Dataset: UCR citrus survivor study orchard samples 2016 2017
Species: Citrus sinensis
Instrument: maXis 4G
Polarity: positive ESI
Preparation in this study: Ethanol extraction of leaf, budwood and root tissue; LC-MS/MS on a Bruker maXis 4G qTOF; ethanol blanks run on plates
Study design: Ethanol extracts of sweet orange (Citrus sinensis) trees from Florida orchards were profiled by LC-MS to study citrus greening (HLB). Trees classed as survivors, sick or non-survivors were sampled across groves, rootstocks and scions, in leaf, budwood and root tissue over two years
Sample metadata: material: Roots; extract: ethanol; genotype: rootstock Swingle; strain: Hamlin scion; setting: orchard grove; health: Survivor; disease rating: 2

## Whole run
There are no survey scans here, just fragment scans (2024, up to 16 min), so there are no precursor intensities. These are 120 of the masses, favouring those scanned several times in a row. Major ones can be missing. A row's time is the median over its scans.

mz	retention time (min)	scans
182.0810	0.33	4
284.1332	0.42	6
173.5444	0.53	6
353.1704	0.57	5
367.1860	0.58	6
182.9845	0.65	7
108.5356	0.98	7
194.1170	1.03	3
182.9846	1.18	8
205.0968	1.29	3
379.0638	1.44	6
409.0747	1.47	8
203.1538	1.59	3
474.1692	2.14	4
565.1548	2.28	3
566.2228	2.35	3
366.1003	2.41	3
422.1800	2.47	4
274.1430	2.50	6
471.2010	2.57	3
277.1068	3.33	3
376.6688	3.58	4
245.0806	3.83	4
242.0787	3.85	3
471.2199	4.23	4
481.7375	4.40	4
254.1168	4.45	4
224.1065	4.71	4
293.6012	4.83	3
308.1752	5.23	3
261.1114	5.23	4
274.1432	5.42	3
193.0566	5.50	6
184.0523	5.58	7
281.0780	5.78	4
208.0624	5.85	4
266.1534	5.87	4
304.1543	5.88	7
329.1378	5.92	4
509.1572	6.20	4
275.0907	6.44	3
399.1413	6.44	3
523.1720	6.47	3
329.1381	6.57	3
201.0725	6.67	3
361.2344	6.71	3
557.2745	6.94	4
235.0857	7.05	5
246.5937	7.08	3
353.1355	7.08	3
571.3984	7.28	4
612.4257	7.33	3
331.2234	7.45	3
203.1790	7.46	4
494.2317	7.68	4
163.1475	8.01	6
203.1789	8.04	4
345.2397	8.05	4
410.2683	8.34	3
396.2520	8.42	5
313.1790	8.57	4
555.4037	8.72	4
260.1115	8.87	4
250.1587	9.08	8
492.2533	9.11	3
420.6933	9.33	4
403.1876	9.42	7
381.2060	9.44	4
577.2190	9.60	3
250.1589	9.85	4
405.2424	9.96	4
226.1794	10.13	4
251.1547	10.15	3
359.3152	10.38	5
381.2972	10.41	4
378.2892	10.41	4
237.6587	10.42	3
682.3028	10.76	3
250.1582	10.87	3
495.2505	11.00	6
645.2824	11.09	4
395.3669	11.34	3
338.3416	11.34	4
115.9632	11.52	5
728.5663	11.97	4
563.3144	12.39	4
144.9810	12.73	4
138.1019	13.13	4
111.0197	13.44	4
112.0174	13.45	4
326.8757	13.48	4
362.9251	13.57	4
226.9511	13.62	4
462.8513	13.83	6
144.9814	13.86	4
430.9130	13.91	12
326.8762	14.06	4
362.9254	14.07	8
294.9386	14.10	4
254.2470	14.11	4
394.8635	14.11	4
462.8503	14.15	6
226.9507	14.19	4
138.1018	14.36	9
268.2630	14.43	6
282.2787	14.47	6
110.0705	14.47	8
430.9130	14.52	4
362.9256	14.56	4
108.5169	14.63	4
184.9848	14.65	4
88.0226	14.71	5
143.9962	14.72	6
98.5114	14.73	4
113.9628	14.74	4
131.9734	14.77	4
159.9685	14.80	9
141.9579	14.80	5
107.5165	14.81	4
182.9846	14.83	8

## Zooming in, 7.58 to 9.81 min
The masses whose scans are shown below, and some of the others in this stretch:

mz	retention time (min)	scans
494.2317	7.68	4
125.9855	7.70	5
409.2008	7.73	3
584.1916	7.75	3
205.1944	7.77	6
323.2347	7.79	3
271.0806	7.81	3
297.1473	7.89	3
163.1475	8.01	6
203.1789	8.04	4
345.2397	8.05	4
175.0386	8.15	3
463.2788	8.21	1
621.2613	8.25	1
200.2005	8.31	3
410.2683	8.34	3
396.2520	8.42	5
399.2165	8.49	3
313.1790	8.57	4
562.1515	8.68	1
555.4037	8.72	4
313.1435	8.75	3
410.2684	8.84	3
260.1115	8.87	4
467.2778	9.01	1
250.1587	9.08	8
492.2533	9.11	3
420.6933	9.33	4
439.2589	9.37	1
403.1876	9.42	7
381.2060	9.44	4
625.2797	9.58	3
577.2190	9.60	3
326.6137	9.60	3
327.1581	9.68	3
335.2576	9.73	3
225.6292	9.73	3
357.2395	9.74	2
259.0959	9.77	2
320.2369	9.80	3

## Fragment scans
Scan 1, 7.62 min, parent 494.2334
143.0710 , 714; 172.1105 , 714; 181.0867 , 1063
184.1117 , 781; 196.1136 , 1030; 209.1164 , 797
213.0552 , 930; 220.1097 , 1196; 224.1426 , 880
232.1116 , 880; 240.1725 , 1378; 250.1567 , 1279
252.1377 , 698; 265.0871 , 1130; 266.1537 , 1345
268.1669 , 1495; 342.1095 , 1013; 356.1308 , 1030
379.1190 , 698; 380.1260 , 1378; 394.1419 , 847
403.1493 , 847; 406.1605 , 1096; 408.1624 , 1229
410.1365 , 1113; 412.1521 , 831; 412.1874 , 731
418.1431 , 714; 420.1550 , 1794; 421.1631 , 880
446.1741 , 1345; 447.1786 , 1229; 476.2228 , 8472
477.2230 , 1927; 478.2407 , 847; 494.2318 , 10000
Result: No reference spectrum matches. Formula candidates: C32H32NO4+, score 0.75. Under C32H32NO4+: assigned ions: 476.2228 C32H30NO3+, 420.1550 C28H22NO3+, 240.1725 C17H22N+. Neutral losses: H2O to 476.2228.

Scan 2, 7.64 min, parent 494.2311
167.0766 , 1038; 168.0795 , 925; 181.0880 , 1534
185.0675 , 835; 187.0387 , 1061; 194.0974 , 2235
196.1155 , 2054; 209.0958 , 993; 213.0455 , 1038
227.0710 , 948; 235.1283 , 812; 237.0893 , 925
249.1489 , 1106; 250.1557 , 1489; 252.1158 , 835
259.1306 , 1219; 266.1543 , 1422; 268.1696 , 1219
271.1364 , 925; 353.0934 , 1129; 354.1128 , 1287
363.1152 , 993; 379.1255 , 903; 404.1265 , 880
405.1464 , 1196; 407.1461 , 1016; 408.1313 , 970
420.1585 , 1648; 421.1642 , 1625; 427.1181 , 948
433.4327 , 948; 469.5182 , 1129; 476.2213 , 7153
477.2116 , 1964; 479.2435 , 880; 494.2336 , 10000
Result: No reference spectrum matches. Formula candidates: C24H36N3O6S+, score 0.16. Neutral losses: H2O to 476.2213.

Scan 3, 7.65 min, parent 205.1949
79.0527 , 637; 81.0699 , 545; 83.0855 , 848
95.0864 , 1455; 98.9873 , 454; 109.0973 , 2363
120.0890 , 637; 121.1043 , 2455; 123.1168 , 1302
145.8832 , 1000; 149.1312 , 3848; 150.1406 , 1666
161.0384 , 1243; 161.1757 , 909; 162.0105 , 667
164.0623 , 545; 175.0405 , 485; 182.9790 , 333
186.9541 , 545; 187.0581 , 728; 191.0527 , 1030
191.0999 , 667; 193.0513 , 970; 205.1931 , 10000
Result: Fragment formulas: 149.1312 C11H17+, 123.1168 C9H15+, 95.0864 C7H11+, 83.0855 C6H11+. The ion is C15H25+.

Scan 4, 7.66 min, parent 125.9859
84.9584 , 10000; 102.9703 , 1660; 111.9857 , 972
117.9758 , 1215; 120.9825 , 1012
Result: Likely calcium adduct ion: CaC3H4NO2+.

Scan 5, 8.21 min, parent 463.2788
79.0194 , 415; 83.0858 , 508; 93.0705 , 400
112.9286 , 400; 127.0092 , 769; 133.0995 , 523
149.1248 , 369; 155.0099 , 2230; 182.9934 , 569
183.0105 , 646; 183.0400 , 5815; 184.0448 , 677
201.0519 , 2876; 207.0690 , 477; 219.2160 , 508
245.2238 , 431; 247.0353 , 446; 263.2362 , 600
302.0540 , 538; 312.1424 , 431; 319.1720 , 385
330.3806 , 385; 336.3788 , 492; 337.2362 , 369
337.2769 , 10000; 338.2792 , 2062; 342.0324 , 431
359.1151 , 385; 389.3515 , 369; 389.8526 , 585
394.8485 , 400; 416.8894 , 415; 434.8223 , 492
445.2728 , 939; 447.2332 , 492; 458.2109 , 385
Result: Tentative composition C23H44O7P+.

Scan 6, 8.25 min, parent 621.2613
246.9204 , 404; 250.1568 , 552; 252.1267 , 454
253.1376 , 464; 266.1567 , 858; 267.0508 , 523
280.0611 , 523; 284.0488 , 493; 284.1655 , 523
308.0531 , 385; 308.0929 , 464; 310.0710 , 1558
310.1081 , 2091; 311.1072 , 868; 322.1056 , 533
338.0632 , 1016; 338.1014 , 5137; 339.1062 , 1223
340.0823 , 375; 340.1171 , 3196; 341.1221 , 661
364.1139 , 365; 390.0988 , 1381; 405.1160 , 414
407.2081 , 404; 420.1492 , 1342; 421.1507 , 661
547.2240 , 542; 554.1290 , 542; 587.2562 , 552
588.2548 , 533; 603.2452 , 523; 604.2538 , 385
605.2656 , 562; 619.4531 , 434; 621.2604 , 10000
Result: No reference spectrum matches. Formula candidates: C25H41N4O14+, score 0.09.

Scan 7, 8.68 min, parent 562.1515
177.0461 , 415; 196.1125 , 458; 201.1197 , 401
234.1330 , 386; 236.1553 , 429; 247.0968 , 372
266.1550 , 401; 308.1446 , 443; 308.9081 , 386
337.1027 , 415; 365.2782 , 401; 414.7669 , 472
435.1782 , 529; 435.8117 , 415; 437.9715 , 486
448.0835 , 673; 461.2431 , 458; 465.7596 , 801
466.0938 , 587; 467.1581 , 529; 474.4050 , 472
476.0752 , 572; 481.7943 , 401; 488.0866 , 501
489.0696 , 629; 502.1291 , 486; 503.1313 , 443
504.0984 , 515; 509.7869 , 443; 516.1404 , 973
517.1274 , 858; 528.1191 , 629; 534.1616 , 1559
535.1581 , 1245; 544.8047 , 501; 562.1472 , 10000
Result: Tentative composition C33H24NO8+. A better scan would help confirm this.

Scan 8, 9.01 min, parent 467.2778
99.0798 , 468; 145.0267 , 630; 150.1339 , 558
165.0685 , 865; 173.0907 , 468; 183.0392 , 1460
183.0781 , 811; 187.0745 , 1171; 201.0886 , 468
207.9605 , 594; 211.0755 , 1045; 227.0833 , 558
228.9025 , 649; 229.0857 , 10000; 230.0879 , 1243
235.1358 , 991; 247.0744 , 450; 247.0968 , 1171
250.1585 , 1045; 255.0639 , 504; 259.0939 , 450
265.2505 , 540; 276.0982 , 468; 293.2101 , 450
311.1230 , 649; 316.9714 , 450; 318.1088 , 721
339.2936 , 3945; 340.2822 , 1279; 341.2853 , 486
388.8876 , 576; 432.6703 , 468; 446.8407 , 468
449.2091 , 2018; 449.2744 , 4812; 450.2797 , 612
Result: Fragment formulas: 247.0968 C14H15O4+, 229.0857 C14H13O3+, 211.0755 C14H11O2+, 187.0745 C12H11O2+. Tentative composition C29H39O5+. Much of the strong signal is not assigned to this ion.

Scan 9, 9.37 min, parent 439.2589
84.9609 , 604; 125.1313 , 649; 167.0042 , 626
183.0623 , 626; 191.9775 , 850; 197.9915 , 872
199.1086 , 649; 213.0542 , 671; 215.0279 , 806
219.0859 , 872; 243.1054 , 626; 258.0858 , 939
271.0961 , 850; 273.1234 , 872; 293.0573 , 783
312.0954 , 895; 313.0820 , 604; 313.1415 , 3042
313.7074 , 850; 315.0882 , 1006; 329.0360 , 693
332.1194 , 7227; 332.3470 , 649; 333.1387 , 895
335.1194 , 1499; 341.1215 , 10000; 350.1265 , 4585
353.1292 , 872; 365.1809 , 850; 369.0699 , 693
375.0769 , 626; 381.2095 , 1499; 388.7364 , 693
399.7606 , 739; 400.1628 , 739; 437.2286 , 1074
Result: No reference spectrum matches. Formula: undetermined. Low-mass fragments fit 125.1313 C9H17+.

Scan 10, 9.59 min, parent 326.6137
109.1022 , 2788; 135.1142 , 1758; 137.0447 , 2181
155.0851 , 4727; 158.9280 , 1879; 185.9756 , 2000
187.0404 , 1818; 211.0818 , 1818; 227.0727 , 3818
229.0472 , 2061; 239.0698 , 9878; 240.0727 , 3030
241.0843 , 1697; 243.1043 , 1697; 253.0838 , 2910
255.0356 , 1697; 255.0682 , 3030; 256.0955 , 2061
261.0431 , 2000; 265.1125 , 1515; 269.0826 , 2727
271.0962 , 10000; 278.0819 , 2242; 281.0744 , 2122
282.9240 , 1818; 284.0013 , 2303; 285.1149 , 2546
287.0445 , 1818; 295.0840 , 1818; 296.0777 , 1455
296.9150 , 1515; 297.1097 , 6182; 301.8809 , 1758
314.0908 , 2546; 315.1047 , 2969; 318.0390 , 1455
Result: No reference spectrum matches. Formula: undetermined. Low-mass fragments fit 109.1022 C8H13+.

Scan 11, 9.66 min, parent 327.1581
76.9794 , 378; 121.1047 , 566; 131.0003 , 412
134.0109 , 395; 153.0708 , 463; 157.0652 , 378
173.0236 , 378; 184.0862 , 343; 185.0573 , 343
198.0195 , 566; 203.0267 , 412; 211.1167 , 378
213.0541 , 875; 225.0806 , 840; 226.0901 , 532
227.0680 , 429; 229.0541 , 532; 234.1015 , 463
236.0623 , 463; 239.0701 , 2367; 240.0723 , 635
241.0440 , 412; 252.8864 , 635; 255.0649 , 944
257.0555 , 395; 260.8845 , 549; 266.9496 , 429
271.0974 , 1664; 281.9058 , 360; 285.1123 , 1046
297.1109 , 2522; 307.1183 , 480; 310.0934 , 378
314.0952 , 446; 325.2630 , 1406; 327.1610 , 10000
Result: Fragment formulas: 297.1109 C18H17O4+, 285.1123 C17H17O4+, 271.0974 C16H15O4+, 255.0649 C15H11O4+, 239.0701 C15H11O3+, 213.0541 C13H9O3+. C20H23O4+; most likely C20H22O4 as [M+H]+. No structure assigned.

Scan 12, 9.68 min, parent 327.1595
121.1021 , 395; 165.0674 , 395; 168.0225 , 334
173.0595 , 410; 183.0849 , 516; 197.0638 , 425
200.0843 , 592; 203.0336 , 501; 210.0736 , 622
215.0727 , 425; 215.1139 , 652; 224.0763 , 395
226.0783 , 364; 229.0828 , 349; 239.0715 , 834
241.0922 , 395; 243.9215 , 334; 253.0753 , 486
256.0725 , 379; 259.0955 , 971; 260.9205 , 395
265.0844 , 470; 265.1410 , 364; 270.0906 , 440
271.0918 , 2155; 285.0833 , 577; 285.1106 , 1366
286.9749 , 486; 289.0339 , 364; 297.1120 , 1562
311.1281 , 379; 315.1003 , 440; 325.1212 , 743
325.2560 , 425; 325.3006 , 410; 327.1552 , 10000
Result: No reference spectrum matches. Formula: undetermined. Neutral losses: C3H6 to 285.1106, C5H8 to 259.0955. Low-mass fragments fit 121.1021 C9H13+.

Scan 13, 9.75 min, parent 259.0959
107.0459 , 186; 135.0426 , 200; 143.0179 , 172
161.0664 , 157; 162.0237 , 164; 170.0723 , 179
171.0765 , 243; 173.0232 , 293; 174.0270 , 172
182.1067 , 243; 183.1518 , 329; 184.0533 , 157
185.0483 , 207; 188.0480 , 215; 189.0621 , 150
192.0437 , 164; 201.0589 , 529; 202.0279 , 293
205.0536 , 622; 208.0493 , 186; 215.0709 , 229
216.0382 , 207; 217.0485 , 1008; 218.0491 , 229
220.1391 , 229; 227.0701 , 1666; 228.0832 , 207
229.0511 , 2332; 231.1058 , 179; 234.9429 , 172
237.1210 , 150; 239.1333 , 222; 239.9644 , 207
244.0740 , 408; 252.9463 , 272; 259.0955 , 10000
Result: Fragment formulas: 229.0511 C13H9O4+, 227.0701 C14H11O3+. C15H15O4+; most likely C15H14O4 as [M+H]+. No structure assigned.

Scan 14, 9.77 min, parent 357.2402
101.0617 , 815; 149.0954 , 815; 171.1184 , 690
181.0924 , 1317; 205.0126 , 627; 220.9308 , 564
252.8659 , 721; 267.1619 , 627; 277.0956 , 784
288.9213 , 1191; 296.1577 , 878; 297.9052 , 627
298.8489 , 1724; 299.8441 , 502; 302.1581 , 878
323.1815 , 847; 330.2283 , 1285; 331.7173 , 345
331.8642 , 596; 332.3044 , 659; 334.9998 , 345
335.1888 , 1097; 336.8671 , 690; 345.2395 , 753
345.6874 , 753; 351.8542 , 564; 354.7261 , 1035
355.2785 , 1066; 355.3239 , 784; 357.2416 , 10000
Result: The ion is C21H34NaO3+. This ion alone may not settle the call.

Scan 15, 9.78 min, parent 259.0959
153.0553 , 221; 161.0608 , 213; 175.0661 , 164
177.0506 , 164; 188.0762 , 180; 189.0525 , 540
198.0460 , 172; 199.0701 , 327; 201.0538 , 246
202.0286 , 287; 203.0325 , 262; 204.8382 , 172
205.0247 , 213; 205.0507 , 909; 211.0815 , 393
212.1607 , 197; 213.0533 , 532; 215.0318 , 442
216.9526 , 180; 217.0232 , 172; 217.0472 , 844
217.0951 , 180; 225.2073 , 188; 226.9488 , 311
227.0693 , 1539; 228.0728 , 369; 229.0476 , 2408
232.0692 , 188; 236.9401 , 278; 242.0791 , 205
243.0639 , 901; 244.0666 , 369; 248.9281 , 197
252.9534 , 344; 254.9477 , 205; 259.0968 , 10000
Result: Fragments: 243.0639 C14H11O4+, 229.0476 C13H9O4+, 227.0693 C14H11O3+, 205.0507 C11H9O4+. C15H15O4+; most likely C15H14O4 as [M+H]+. No structure assigned. Class: Coumarins and derivatives.
Ranked candidates for C15H14O4 [M+H]+:
  Xanthoxyletin, COc1c2c(cc3oc(=O)ccc13)OC(C)(C)C=C2, p=0.25
  Luvangetin, COc1c2c(cc3ccc(=O)oc13)C=CC(C)(C)O2, p=0.06
  Alloxanthoxyletin, COc1cc2oc(=O)ccc2c2c1C=CC(C)(C)O2, p=0.05
  other, p=0.64

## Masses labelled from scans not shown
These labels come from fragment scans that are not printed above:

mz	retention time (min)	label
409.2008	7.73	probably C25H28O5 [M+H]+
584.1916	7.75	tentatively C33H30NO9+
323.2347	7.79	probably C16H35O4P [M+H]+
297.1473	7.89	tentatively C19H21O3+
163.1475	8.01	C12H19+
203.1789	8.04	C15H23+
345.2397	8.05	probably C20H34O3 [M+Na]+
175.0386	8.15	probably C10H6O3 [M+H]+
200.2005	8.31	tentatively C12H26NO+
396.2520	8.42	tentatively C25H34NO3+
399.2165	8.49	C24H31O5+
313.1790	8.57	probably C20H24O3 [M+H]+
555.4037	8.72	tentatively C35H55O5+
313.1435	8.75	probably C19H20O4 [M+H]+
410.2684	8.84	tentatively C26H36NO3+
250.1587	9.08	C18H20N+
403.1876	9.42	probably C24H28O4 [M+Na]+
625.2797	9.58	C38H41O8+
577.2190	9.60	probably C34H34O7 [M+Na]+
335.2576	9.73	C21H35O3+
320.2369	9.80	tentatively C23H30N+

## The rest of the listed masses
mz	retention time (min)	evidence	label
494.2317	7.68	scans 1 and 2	unlabelled
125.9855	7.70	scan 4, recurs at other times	probably a calcium adduct ion (perhaps background, or a peak's tail)
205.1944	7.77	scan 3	probably C15H25+
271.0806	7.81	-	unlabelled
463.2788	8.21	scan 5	tentatively C23H44O7P+
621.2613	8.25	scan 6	unlabelled
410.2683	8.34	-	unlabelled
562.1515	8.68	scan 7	tentatively C33H24NO8+
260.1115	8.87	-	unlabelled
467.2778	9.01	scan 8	tentatively C29H39O5+ (the spectrum may be mixed)
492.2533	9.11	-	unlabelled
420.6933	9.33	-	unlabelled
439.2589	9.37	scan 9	unlabelled
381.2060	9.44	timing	probably [M+H]+ of the molecule that gives 403.1876 (C24H28O4)
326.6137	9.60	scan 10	unlabelled
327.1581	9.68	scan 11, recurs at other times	probably C20H22O4 [M+H]+ (perhaps background, or a peak's tail)
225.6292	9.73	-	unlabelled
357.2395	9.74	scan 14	probably C21H34NaO3+
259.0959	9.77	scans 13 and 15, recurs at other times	probably C15H14O4 [M+H]+ (perhaps background, or a peak's tail)

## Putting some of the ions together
- At 9.42 min, 2 masses probably come from one molecule, C24H28O4: 403.1876 [M+Na]+ and 381.2060 [M+H]+.